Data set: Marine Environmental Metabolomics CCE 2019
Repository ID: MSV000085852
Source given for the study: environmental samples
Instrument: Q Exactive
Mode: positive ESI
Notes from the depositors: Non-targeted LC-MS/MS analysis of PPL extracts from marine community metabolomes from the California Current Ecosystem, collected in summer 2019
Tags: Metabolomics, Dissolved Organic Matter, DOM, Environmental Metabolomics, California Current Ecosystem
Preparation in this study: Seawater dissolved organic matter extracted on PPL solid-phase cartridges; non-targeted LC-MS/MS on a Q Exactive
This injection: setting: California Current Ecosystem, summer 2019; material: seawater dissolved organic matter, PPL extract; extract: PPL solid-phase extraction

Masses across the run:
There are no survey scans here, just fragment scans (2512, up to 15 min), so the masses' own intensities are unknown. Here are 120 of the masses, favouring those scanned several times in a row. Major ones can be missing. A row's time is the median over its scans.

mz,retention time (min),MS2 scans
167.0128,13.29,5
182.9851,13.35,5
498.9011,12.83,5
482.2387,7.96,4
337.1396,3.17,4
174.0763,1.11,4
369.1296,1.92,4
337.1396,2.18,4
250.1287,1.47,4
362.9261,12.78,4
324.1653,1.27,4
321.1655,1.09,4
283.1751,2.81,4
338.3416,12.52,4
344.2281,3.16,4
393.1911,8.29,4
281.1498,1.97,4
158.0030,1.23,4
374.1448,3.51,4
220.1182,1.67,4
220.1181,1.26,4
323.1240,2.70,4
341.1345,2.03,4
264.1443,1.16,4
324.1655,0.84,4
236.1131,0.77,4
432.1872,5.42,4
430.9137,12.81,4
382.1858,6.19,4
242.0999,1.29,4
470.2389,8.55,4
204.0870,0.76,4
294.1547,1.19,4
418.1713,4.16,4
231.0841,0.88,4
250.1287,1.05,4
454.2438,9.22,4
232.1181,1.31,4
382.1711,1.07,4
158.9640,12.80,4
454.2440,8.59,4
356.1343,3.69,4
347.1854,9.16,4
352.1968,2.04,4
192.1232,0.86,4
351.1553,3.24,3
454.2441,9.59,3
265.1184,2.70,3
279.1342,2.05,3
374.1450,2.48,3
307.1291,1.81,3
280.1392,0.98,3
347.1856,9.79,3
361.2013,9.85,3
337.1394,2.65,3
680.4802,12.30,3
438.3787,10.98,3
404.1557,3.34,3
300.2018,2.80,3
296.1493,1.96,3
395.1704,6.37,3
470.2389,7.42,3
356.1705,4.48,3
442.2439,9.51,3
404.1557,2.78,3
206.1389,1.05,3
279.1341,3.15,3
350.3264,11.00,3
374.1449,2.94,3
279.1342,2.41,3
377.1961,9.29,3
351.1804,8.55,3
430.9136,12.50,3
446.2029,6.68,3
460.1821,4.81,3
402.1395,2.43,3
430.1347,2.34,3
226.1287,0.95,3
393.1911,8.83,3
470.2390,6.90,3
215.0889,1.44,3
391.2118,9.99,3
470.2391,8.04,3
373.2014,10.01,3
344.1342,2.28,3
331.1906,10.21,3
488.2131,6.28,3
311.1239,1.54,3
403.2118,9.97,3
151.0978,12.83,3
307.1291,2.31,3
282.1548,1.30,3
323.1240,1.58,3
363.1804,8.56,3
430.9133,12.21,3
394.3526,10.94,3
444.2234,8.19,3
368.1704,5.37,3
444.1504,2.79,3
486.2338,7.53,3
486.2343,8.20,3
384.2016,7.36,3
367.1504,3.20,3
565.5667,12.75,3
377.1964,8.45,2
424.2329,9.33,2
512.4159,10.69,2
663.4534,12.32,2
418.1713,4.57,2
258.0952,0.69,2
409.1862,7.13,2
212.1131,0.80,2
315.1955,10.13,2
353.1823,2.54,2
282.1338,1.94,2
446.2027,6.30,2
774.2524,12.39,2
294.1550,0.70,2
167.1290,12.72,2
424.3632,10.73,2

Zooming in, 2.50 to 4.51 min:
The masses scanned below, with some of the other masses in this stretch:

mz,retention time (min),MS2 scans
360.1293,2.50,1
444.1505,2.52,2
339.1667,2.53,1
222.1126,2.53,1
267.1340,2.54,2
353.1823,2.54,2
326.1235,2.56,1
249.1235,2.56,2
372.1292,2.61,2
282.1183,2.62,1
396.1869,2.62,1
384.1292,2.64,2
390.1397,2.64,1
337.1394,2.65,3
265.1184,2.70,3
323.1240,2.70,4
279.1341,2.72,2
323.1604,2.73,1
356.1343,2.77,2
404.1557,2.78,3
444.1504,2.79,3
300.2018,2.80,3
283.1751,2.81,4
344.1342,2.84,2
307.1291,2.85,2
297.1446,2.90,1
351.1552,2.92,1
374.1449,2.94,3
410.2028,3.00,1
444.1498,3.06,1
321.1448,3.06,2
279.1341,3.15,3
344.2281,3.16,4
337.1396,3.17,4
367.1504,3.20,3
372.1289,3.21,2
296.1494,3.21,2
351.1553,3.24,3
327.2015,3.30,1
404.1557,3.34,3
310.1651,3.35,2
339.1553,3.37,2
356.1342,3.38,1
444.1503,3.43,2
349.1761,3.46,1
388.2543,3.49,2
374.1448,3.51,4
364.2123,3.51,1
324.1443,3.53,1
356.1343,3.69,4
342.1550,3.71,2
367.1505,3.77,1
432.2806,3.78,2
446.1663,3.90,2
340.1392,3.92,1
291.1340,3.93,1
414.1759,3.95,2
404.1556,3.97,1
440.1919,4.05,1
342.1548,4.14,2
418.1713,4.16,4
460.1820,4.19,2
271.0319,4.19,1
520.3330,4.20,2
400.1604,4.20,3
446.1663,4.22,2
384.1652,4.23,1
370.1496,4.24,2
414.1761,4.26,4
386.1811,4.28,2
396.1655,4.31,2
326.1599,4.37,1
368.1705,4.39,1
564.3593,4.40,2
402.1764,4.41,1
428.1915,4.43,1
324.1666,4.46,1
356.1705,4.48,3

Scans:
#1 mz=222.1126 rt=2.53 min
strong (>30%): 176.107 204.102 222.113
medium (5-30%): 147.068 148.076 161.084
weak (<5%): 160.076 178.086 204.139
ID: The ion is C12H16NO3+.

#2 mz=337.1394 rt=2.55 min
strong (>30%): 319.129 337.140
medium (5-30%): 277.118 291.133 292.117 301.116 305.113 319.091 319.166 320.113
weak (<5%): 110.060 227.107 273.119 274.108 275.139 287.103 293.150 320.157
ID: The ion is C16H21N2O6+.

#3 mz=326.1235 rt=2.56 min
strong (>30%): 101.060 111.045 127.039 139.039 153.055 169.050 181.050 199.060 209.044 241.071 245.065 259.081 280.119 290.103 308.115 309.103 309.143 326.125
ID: Assigned ions: 308.115 C15H18NO6+, 241.071 C11H13O6+, 209.044 C10H9O5+, 181.050 C9H9O4+, 169.050 C8H9O4+, 153.055 C8H9O3+. Likely formula C15H19NO7 ([M+H]+, ion C15H20NO7+).
Chance of each structure for C15H19NO7 [M+H]+:
  O=C(O)CCCC(NC(Cc1ccc(O)cc1)C(=O)O)C(=O)O, p=0.16
  not listed, p=0.84

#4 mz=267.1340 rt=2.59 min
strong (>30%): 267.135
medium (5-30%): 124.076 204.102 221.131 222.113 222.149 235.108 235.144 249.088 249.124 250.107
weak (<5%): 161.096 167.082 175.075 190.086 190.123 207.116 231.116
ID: Fragments: 250.107 C13H16NO4+, 249.124 C13H17N2O3+. The ion is C13H19N2O4+.

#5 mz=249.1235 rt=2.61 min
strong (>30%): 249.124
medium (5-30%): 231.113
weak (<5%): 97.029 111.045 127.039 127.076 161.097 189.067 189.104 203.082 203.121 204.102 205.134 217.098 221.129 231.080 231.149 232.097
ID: Assigned product ions: 231.113 C13H15N2O2+, 204.102 C12H14NO2+. The ion is C13H17N2O3+.

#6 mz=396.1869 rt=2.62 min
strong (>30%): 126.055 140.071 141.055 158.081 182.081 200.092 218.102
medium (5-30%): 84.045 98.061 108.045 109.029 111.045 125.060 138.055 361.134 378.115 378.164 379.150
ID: Fragments: 218.102 C9H16NO5+, 200.092 C9H14NO4+, 182.081 C9H12NO3+, 158.081 C7H12NO3+, 140.071 C7H10NO2+, 126.055 C6H8NO2+. Likely formula C16H29NO10 ([M+H]+, ion C16H30NO10+). Likely class: Organooxygen compounds.

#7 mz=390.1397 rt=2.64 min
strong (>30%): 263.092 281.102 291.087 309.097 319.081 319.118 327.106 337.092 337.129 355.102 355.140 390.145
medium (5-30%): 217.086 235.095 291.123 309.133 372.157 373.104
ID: Assigned ions: 355.102 C16H19O9+, 337.092 C16H17O8+, 309.097 C15H17O7+, 291.087 C15H15O6+, 281.102 C14H17O6+, 263.092 C14H15O5+. Likely formula C16H20O10 ([M+NH4]+, ion C16H24NO10+).

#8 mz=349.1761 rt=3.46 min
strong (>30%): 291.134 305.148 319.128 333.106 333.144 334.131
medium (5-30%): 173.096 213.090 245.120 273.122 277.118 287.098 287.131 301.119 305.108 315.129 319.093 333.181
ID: Not annotated.

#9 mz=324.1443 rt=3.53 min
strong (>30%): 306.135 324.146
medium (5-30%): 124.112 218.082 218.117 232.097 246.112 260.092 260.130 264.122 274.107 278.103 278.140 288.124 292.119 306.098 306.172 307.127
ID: Losses from the precursor: H2O to 306.135, CH4O to 292.119, 2 H2O to 288.124, C2H6O to 278.103. Likely formula C16H21NO6 ([M+H]+, ion C16H22NO6+).

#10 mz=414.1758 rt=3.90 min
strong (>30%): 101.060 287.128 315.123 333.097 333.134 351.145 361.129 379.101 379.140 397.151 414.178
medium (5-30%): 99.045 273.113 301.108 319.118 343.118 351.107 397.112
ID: Likely formula C19H24O9 ([M+NH4]+, ion C19H28NO9+).

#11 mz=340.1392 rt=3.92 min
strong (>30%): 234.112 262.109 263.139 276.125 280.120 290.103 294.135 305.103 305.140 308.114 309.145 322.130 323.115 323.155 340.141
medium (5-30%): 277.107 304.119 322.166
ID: Fragment formulas: 322.130 C16H20NO6+, 308.114 C15H18NO6+, 305.103 C16H17O6+, 262.109 C14H16NO4+. The ion is C16H22NO7+.

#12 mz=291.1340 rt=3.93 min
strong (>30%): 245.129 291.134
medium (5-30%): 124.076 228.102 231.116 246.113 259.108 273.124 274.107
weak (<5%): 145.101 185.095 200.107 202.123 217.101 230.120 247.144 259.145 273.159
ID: The ion is C15H19N2O4+.

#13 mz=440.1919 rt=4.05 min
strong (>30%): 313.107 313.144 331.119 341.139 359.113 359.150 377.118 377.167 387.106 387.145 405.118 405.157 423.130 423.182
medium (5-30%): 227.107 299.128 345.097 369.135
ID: Losses from the precursor: H2O + NH3 to 405.157. Assigned product ions: 405.157 C21H25O8+, 387.145 C21H23O7+, 359.150 C20H23O6+. The ion is C21H30NO9+.

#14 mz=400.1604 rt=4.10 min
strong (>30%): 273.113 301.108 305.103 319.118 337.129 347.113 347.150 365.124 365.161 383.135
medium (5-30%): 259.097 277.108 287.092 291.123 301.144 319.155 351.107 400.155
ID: The ion is C18H26NO9+.

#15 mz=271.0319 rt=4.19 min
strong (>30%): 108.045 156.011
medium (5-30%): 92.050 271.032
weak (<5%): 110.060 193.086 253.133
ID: Fragment formulas: 156.011 C6H6NO2S+, 108.045 C6H6NO+. Neutral formula C9H10N4O2S2 ([M+H]+); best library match sulfamethizole, SMILES Cc1nnc(NS(=O)(=O)c2ccc(N)cc2)s1.

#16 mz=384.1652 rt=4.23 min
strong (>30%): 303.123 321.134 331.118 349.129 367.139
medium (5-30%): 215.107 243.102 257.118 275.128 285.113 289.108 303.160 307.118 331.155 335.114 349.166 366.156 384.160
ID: Likely formula C18H22O8 ([M+NH4]+, ion C18H26NO8+).

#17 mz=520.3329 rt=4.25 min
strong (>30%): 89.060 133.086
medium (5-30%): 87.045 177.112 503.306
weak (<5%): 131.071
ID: [M+NH4]+ of undecaethylene glycol (C22H46O12); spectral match. OCCOCCOCCOCCOCCOCCOCCOCCOCCOCCOCCO

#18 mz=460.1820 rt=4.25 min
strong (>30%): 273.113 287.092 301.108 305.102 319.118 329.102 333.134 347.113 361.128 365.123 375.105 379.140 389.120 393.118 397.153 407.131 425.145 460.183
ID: Likely formula C20H26O11 ([M+NH4]+, ion C20H30NO11+).

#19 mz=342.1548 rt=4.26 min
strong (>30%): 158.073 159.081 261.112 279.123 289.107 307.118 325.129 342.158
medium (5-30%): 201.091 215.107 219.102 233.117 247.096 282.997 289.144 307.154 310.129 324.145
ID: Fragment formulas: 325.129 C16H21O7+, 307.118 C16H19O6+, 289.107 C16H17O5+, 279.123 C15H19O5+, 261.112 C15H17O4+, 159.081 C11H11O+. The ion is C16H24NO7+.

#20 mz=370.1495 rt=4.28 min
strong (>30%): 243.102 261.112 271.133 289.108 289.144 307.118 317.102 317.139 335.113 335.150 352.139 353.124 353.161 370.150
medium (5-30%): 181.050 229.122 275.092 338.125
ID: The ion is C17H24NO8+.

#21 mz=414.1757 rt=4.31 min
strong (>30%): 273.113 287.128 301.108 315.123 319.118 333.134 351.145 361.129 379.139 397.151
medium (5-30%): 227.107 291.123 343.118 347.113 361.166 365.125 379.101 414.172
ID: Likely formula C19H24O9 ([M+NH4]+, ion C19H28NO9+).

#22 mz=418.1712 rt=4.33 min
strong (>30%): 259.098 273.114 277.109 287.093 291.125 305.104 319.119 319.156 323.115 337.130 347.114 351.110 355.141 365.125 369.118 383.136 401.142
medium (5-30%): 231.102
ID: Likely formula C18H24O10 ([M+NH4]+, ion C18H28NO10+).

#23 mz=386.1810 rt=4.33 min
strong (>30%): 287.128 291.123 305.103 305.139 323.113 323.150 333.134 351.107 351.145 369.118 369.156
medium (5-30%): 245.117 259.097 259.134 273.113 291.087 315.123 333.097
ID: Likely formula C18H24O8 ([M+NH4]+, ion C18H28NO8+).

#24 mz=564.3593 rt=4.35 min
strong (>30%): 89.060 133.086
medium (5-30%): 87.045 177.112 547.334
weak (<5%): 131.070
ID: Fragment formulas: 133.086 C6H13O3+, 89.060 C4H9O2+. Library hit: dodecaethylene glycol; C24H50O13; [M+NH4]+; OCCOCCOCCOCCOCCOCCOCCOCCOCCOCCOCCOCCO. Compound class: Organic oxygen compounds > Organooxygen compounds.

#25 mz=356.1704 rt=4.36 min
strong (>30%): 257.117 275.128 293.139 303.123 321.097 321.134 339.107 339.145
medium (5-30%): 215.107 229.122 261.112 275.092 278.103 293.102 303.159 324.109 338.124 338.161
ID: The ion is C17H26NO7+.

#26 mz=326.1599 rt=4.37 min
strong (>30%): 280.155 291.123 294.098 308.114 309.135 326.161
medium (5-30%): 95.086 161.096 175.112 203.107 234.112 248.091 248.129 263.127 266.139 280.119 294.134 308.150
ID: The ion is C16H24NO6+.

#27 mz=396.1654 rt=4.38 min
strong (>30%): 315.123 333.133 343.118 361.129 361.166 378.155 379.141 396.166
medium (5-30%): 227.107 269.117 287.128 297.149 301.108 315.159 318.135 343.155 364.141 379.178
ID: The ion is C19H26NO8+.

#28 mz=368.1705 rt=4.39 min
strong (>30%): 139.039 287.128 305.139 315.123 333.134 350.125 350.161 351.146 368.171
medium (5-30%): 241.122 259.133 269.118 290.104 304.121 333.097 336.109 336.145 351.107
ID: The ion is C18H26NO7+.

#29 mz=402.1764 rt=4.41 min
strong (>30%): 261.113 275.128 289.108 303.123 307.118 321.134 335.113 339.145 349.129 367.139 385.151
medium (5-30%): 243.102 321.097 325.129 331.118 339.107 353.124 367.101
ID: Assigned ions: 367.139 C18H23O8+, 349.129 C18H21O7+, 321.134 C17H21O6+. Likely formula C18H24O9 ([M+NH4]+, ion C18H28NO9+).

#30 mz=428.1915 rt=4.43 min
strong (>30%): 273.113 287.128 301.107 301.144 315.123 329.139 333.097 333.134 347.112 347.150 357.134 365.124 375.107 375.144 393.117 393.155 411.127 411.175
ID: Likely formula C20H26O9 ([M+NH4]+, ion C20H30NO9+).

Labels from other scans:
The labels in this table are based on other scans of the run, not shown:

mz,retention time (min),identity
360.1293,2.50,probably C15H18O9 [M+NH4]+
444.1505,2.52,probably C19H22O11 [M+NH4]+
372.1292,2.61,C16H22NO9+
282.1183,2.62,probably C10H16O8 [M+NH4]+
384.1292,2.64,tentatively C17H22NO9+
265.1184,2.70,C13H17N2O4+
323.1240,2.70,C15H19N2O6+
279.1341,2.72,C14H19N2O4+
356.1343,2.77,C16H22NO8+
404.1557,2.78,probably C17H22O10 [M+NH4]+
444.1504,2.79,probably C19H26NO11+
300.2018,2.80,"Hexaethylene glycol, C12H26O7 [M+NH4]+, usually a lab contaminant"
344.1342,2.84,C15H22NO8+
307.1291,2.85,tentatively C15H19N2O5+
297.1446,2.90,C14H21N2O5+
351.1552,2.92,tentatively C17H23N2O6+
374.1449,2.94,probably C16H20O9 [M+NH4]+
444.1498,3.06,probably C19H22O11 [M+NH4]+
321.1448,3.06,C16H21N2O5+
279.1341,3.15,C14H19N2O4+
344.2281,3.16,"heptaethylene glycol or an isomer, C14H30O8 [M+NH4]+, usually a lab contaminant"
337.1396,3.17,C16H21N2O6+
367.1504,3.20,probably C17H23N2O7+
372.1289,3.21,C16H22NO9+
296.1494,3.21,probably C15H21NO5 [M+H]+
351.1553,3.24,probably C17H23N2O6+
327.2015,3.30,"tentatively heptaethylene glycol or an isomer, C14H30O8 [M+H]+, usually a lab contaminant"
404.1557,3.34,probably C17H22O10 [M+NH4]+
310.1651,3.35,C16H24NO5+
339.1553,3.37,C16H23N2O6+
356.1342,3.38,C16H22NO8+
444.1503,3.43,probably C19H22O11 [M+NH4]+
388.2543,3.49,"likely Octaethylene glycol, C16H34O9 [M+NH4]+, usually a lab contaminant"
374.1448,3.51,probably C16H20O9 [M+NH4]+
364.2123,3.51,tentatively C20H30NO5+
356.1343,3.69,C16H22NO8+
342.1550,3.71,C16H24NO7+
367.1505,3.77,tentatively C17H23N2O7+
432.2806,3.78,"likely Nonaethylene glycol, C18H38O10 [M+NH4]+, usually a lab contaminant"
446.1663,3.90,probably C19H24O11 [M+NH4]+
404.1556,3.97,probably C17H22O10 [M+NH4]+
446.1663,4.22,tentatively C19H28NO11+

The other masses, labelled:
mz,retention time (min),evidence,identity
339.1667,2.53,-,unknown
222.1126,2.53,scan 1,C12H16NO3+
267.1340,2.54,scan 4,C13H19N2O4+
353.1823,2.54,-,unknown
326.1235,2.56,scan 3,probably C15H19NO7 [M+H]+
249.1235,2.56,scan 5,C13H17N2O3+
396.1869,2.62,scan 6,probably C16H29NO10 [M+H]+
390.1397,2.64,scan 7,probably C16H20O10 [M+NH4]+
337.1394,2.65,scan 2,C16H21N2O6+
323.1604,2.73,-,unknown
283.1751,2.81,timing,"probably [M+H]+ of the molecule that gives 300.2018 (Hexaethylene glycol), usually a lab contaminant"
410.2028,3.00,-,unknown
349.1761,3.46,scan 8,unknown
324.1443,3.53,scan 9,probably C16H21NO6 [M+H]+
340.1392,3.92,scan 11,C16H22NO7+
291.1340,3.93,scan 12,C15H19N2O4+
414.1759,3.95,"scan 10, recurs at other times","probably C19H24O9 [M+NH4]+ (perhaps background, or a peak's tail)"
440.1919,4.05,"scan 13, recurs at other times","C21H30NO9+ (perhaps background, or a peak's tail)"
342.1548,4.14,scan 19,C16H24NO7+
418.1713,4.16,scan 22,probably C18H24O10 [M+NH4]+
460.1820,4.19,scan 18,probably C20H26O11 [M+NH4]+
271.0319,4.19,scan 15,"putatively sulfamethizole, C9H10N4O2S2 [M+H]+, often an added standard"
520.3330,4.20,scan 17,"putatively undecaethylene glycol, C22H46O12 [M+NH4]+, usually a lab contaminant"
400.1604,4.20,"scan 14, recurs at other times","C18H26NO9+ (perhaps background, or a peak's tail)"
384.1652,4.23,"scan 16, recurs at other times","probably C18H22O8 [M+NH4]+ (perhaps background, or a peak's tail)"
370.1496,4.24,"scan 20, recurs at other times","C17H24NO8+ (perhaps background, or a peak's tail)"
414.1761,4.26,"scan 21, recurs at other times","probably C19H24O9 [M+NH4]+ (perhaps background, or a peak's tail)"
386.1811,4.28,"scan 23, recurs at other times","probably C18H24O8 [M+NH4]+ (perhaps background, or a peak's tail)"
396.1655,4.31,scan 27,C19H26NO8+
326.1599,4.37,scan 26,C16H24NO6+
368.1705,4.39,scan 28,C18H26NO7+
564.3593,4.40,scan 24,"putatively dodecaethylene glycol, C24H50O13 [M+NH4]+, usually a lab contaminant"
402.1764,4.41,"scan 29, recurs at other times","probably C18H24O9 [M+NH4]+ (perhaps background, or a peak's tail)"
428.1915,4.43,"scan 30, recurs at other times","probably C20H26O9 [M+NH4]+ (perhaps background, or a peak's tail)"
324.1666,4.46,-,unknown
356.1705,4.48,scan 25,C17H26NO7+

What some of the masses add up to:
- At 2.80 min, 2 masses probably come from one molecule, Hexaethylene glycol (C12H26O7), usually a lab contaminant: 300.2018 [M+NH4]+ and 283.1751 [M+H]+.